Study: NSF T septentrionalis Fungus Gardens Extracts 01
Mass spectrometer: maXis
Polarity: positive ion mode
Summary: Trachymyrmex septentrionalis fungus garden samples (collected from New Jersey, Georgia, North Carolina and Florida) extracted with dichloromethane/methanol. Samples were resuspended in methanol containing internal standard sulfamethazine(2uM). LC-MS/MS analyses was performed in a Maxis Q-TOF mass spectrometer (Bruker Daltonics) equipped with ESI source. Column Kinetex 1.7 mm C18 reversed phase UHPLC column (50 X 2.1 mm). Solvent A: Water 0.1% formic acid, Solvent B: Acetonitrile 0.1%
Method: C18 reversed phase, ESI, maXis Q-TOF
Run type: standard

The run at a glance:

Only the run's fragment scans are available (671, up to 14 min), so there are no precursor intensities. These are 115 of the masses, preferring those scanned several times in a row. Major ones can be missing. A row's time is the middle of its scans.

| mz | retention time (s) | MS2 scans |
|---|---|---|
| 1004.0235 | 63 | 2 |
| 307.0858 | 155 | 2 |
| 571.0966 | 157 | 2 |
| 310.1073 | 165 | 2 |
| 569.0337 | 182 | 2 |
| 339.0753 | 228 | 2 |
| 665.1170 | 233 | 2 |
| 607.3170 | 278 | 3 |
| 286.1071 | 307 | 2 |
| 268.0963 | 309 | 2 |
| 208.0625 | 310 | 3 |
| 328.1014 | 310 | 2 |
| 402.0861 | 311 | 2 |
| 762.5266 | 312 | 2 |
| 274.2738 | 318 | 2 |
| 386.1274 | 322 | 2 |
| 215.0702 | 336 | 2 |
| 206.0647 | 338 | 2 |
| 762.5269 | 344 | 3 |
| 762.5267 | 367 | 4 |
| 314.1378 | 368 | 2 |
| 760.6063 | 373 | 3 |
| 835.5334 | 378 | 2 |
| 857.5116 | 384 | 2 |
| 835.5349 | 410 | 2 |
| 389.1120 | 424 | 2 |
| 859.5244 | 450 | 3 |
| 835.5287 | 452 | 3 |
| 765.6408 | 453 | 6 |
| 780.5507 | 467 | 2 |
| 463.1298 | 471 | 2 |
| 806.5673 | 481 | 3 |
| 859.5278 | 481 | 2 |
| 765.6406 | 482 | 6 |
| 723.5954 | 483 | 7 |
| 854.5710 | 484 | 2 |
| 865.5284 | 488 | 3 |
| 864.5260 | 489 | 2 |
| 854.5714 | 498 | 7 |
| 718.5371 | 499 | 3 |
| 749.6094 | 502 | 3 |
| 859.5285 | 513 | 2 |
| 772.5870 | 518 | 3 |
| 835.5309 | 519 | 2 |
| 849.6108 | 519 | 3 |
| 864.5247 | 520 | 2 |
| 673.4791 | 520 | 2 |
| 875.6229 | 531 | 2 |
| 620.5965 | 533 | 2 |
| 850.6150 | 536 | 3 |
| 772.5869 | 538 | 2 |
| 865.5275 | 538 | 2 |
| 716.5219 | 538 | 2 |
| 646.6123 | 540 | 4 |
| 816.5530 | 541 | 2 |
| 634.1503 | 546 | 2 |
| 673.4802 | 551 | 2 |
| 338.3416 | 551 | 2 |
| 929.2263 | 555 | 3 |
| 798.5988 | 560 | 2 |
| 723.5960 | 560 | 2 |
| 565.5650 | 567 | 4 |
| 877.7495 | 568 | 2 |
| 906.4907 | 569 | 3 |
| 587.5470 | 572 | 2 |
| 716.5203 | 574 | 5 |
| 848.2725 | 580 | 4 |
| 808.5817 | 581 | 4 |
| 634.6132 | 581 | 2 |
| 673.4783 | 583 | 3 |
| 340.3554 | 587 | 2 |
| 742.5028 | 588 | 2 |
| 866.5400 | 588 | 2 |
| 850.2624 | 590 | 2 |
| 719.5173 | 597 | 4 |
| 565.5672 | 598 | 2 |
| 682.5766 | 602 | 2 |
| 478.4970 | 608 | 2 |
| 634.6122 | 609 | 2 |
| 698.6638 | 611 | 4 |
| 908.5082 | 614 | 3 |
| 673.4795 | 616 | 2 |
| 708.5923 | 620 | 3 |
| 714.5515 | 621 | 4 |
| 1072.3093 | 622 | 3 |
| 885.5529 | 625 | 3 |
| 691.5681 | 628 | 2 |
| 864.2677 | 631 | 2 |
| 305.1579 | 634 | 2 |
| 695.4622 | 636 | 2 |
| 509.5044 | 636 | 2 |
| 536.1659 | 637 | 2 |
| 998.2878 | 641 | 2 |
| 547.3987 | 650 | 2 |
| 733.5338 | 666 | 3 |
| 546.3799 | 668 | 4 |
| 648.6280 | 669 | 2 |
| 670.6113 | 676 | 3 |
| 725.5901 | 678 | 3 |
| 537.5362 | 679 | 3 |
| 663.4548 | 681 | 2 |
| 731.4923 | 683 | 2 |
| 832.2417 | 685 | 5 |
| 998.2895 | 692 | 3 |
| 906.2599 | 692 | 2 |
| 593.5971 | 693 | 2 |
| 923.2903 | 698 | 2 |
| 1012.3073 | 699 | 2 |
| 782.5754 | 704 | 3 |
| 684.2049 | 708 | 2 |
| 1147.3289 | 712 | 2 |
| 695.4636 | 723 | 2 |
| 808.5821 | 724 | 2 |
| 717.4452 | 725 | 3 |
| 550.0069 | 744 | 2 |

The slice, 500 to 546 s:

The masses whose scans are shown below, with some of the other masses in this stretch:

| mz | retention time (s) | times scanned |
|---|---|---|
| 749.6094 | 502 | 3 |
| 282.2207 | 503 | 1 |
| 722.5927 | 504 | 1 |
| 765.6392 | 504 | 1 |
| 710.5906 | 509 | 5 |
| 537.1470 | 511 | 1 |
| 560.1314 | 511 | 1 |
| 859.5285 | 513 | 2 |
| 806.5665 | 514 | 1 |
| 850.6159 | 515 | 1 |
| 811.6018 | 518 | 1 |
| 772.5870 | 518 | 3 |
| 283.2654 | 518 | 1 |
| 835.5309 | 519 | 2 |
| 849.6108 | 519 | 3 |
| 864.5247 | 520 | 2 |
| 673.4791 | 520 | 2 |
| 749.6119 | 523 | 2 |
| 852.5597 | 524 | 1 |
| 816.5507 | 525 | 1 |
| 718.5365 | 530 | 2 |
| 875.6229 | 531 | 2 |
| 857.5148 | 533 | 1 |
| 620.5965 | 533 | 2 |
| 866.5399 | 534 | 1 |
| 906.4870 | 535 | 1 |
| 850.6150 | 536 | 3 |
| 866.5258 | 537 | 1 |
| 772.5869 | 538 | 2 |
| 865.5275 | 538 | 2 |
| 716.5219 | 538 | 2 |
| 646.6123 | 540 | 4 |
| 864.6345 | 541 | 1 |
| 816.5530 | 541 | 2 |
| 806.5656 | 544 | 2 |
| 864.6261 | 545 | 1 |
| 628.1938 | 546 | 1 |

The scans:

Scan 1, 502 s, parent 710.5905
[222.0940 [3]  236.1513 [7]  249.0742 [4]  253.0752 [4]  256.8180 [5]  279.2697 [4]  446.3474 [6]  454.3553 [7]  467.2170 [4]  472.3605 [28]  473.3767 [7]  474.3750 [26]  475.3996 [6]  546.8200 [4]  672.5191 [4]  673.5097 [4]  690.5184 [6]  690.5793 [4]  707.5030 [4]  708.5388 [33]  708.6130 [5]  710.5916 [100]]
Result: Ion formula probably C42H80NO7+.

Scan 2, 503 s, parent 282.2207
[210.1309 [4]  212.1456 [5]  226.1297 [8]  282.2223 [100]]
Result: Ion formula probably C20H28N+. This scan alone may not settle the call.

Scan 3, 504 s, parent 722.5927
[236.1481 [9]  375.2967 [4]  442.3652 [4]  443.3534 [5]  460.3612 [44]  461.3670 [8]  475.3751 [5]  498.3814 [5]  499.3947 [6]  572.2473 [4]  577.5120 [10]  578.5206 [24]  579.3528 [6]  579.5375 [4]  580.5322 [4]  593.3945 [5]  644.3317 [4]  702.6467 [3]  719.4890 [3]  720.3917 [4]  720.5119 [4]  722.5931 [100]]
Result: Ion formula probably C43H80NO7+.

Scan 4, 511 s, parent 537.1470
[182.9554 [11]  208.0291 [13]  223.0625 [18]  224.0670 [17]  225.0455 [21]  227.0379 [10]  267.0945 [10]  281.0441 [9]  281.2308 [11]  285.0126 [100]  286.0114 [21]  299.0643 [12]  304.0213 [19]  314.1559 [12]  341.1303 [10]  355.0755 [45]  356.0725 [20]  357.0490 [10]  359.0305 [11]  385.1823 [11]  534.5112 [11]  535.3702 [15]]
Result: Reads as siloxane background ion. This scan alone may not settle the call. Confidence 0.91.

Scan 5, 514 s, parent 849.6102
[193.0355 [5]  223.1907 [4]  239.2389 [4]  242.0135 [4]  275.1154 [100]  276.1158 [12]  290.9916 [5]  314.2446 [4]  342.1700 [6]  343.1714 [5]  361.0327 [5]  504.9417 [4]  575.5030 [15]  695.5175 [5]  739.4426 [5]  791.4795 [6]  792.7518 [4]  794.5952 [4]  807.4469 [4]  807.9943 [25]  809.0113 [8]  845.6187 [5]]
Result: Tentatively the lipid PC 40:7 (C48H82NO8P, [M+NH4]+). Confidence 0.57.
Assigned peaks: m/z 575.5030 C37H67O4+; m/z 342.1700 C20H24NO4+; m/z 275.1154 C11H20N2O4P+

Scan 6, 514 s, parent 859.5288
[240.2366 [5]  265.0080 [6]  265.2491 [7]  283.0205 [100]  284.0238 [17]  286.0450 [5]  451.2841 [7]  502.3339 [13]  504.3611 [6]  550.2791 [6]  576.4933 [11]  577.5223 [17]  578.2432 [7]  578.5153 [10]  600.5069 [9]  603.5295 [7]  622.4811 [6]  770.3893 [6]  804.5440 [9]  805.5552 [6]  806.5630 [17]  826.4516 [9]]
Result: Probably PI 34:1, C43H81O13P, as [M+Na]+. Confidence 0.80.
Assigned peaks: m/z 603.5295 C37H72NaO4+; m/z 451.2841 C29H39O4+; m/z 265.2491 C16H34NaO+; m/z 265.0080 C6H11NaO8P+

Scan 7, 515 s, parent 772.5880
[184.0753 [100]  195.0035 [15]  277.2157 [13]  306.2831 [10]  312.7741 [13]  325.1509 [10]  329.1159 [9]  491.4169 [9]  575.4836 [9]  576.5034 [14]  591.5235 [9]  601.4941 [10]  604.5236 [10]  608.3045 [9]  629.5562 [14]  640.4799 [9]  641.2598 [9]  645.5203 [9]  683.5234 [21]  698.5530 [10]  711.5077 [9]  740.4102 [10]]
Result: Ion formula probably C43H83NO8P+.
Assigned peaks: m/z 683.5234 C39H74NO6P+•; m/z 645.5203 C37H74O6P+; m/z 601.4941 C35H70O5P+; m/z 575.4836 C40H63O2+; m/z 277.2157 C18H29O2+; m/z 184.0753 C12H10NO+

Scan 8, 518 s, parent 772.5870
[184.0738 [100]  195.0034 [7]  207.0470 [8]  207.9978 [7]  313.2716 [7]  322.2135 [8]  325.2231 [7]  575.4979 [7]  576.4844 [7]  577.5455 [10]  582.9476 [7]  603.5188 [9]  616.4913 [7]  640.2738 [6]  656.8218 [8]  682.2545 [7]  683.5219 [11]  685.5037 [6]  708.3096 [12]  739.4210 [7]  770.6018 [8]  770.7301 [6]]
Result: Ion formula probably C43H83NO8P+. This scan alone may not settle the call. Confidence 0.77.
Assigned peaks: m/z 683.5219 C39H74NO6P+•; m/z 322.2135 C15H33NO4P+; m/z 184.0738 C5H15NO4P+

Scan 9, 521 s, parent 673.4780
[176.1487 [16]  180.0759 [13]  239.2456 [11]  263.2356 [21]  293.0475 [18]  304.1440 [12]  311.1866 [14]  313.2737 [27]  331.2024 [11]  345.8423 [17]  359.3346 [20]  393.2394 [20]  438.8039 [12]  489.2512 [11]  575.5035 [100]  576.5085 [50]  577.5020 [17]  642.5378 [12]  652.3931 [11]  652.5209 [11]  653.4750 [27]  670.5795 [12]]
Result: Ion C37H70O8P+, likely [M+H]+ of C37H69O8P; structure open. Confidence 0.98.
Assigned peaks: m/z 575.5035 C37H67O4+; m/z 393.2394 C19H38O6P+; m/z 331.2024 C17H32O4P+; m/z 313.2737 C19H37O3+; m/z 263.2356 C18H31O+

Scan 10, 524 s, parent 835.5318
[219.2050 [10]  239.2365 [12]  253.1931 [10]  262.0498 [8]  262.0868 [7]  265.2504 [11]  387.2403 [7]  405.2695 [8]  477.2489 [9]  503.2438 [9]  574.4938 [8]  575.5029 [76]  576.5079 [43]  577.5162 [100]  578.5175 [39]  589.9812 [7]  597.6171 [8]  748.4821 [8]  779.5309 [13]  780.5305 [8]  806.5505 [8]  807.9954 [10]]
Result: Ion C43H80O13P+, likely [M+H]+ of C43H79O13P; structure open. Confidence 0.81. Class: Glycerophospholipids.
Assigned peaks: m/z 577.5162 C37H69O4+; m/z 576.5079 C37H68O4+•; m/z 575.5029 C37H67O4+; m/z 253.1931 C12H30O3P+; m/z 239.2365 C16H31O+

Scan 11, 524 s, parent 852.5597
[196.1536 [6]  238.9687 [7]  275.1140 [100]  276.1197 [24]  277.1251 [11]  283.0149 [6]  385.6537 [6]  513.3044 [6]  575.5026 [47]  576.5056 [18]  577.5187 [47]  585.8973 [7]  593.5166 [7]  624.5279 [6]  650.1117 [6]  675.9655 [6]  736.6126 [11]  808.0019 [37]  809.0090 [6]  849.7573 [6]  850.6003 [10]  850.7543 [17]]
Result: Ion formula probably C43H83NO13P+. Confidence 0.63.
Assigned peaks: m/z 577.5187 C37H69O4+; m/z 575.5026 C37H67O4+; m/z 513.3044 C27H45O9+; m/z 283.0149 C15H8O4P+; m/z 275.1140 C15H17NO4+•

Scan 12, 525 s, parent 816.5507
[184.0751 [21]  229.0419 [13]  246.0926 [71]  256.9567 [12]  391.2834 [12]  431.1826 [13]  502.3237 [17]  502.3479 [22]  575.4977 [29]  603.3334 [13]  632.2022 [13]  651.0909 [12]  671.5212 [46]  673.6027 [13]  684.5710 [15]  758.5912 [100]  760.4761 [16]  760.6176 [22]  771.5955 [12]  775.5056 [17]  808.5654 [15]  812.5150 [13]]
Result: Ion formula probably C47H79NO8P+. This scan alone may not settle the call.

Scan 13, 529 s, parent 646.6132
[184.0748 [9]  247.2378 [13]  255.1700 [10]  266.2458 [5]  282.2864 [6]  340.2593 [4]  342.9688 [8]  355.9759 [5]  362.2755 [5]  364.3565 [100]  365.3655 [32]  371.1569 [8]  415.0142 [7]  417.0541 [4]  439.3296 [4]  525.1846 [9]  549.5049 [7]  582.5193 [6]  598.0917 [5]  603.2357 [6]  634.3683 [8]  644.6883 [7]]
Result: Ion formula probably C42H80NO3+. Confidence 0.60.
Assigned peaks: m/z 364.3565 C24H46NO+

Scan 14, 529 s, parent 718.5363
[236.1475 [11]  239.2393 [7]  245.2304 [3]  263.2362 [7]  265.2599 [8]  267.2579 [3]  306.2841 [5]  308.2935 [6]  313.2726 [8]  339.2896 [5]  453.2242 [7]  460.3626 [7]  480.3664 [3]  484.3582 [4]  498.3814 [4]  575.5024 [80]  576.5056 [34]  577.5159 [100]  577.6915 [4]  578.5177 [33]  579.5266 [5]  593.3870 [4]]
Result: PE 34:1, C39H76NO8P, [M+H]+; phosphatidylethanolamine by its class-specific fragments.
Assigned peaks: m/z 577.5159 C37H69O4+; m/z 575.5024 C37H67O4+; m/z 339.2896 C21H39O3+; m/z 313.2726 C19H37O3+; m/z 308.2935 C20H38NO+; m/z 263.2362 C18H31O+

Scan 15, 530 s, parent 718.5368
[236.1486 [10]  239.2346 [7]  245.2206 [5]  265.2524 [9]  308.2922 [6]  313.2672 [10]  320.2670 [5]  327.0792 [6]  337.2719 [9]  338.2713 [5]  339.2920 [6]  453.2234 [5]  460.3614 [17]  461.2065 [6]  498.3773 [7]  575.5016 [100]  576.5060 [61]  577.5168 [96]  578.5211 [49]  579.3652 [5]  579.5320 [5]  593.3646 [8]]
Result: phosphatidylethanolamine; PE 34:1; C39H76NO8P; [M+H]+.
Assigned peaks: m/z 579.5320 C37H71O4+; m/z 577.5168 C37H69O4+; m/z 575.5016 C37H67O4+; m/z 337.2719 C21H37O3+; m/z 265.2524 C18H33O+; m/z 236.1486 C10H22NO5+

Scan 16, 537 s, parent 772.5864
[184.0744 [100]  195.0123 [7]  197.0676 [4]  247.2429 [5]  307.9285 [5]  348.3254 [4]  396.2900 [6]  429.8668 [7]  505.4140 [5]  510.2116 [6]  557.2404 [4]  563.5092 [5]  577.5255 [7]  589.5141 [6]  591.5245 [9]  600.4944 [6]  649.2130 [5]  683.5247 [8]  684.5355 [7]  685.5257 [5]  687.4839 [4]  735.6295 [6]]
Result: The ion is C43H83NO8P+. This scan alone may not settle the call.

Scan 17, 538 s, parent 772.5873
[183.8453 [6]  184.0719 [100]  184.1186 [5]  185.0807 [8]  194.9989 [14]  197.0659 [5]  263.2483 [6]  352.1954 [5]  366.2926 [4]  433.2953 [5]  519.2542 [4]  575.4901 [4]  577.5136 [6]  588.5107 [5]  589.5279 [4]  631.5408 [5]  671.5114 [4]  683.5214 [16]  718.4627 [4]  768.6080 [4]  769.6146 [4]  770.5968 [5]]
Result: Ion formula probably C43H83NO8P+. This scan alone may not settle the call. Confidence 0.83.
Assigned peaks: m/z 683.5214 C39H74NO6P+•; m/z 631.5408 C37H76O5P+; m/z 185.0807 C9H13O4+

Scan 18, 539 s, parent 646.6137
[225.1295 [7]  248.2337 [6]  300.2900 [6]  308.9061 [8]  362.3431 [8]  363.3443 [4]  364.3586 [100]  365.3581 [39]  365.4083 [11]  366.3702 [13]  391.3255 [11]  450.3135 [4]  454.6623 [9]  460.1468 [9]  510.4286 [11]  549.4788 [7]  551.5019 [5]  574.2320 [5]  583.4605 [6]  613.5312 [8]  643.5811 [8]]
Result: Probably Cer 42:3;O2, C42H79NO3, as [M+H]+. Confidence 0.74.
Assigned peaks: m/z 364.3586 C24H46NO+; m/z 362.3431 C24H44NO+; m/z 300.2900 C18H38NO2+

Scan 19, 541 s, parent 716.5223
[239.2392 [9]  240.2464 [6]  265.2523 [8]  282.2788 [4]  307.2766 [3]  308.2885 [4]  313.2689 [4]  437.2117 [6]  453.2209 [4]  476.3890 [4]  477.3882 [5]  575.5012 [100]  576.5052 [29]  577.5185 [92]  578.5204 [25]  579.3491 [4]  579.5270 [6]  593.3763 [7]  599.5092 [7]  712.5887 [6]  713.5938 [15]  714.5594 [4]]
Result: Level 3: PE 34:2 | C39H74NO8P | [M+H]+.
Assigned peaks: m/z 577.5185 C37H69O4+; m/z 575.5012 C37H67O4+; m/z 282.2788 C18H36NO+; m/z 265.2523 C18H33O+

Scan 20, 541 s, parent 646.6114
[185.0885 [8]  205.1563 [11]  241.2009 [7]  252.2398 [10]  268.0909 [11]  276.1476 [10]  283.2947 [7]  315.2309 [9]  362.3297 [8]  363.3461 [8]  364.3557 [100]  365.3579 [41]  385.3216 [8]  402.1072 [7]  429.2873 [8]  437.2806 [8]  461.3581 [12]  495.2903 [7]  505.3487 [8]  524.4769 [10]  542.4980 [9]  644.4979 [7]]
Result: Ion formula probably C42H80NO3+. Confidence 0.55.
Assigned peaks: m/z 364.3557 C24H46NO+; m/z 315.2309 C21H31O2+

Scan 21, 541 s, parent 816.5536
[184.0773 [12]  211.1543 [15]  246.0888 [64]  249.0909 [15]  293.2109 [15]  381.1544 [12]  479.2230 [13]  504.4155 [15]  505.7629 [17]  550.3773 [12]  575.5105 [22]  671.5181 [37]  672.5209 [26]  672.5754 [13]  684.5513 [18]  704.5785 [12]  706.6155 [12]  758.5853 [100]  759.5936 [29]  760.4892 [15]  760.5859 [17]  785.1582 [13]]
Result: Ion formula probably C47H79NO8P+.

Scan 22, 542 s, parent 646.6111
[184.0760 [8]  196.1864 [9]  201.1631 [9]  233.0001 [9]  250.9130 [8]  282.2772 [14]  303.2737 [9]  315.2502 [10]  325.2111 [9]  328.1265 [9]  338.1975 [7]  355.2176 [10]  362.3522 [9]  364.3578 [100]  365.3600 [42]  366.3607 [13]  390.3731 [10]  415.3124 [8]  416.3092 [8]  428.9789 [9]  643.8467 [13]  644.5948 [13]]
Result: Ion formula probably C42H80NO3+. Confidence 0.57.
Assigned peaks: m/z 390.3731 C26H48NO+; m/z 364.3578 C24H46NO+; m/z 201.1631 C15H21+

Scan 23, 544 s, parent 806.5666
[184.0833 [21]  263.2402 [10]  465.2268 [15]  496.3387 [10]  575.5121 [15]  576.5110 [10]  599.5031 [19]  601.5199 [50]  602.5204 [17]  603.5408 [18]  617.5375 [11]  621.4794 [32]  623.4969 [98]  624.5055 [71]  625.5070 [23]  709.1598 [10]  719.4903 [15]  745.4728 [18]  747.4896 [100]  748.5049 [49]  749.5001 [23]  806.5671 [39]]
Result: Ion formula probably C46H81NO8P+. Confidence 0.57. Class: Glycerophospholipids.
Assigned peaks: m/z 806.5671 C46H81NO8P+ (precursor); m/z 749.5001 C42H72NO8P+•; m/z 748.5049 C43H73O8P+•; m/z 719.4903 C41H70NO7P+•; m/z 601.5199 C39H69O4+; m/z 599.5031 C39H67O4+; m/z 496.3387 C24H51NO7P+; m/z 465.2268 C24H36NO6P+•

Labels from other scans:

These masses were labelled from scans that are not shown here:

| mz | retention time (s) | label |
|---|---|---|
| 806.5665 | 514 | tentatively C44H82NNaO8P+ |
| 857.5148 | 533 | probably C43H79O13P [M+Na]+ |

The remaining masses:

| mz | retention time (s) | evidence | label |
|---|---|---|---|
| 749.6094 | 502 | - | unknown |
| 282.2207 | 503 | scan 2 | tentatively C20H28N+ |
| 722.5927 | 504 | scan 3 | tentatively C43H80NO7+ |
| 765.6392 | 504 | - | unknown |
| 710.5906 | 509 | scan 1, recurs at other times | tentatively C42H80NO7+ (perhaps background, or a peak's tail) |
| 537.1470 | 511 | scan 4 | probably a siloxane background ion |
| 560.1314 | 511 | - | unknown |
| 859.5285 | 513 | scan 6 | likely PI 34:1, C43H81O13P [M+Na]+ |
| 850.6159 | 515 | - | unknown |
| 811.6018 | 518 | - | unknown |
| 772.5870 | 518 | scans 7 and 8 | tentatively C43H83NO8P+ |
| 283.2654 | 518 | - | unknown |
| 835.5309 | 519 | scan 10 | probably C43H79O13P [M+H]+ |
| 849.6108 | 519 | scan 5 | tentatively PC 40:7, C48H82NO8P [M+NH4]+ |
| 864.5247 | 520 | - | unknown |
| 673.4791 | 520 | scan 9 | probably C37H69O8P [M+H]+ |
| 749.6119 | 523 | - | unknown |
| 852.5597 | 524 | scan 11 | tentatively C43H83NO13P+ |
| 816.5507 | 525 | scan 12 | tentatively C47H79NO8P+ |
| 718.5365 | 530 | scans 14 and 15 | PE 34:1, C39H76NO8P [M+H]+ |
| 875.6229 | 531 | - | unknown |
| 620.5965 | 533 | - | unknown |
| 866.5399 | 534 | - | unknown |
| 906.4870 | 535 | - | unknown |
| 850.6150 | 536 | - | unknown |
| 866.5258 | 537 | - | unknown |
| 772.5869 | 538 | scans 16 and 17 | probably C43H83NO8P+ |
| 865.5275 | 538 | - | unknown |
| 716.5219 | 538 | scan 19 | PE 34:2, C39H74NO8P [M+H]+ |
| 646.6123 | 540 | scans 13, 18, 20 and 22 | likely Cer 42:3;O2, C42H79NO3 [M+H]+ |
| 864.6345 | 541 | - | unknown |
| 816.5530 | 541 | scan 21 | tentatively C47H79NO8P+ |
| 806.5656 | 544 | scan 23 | tentatively C46H81NO8P+ |
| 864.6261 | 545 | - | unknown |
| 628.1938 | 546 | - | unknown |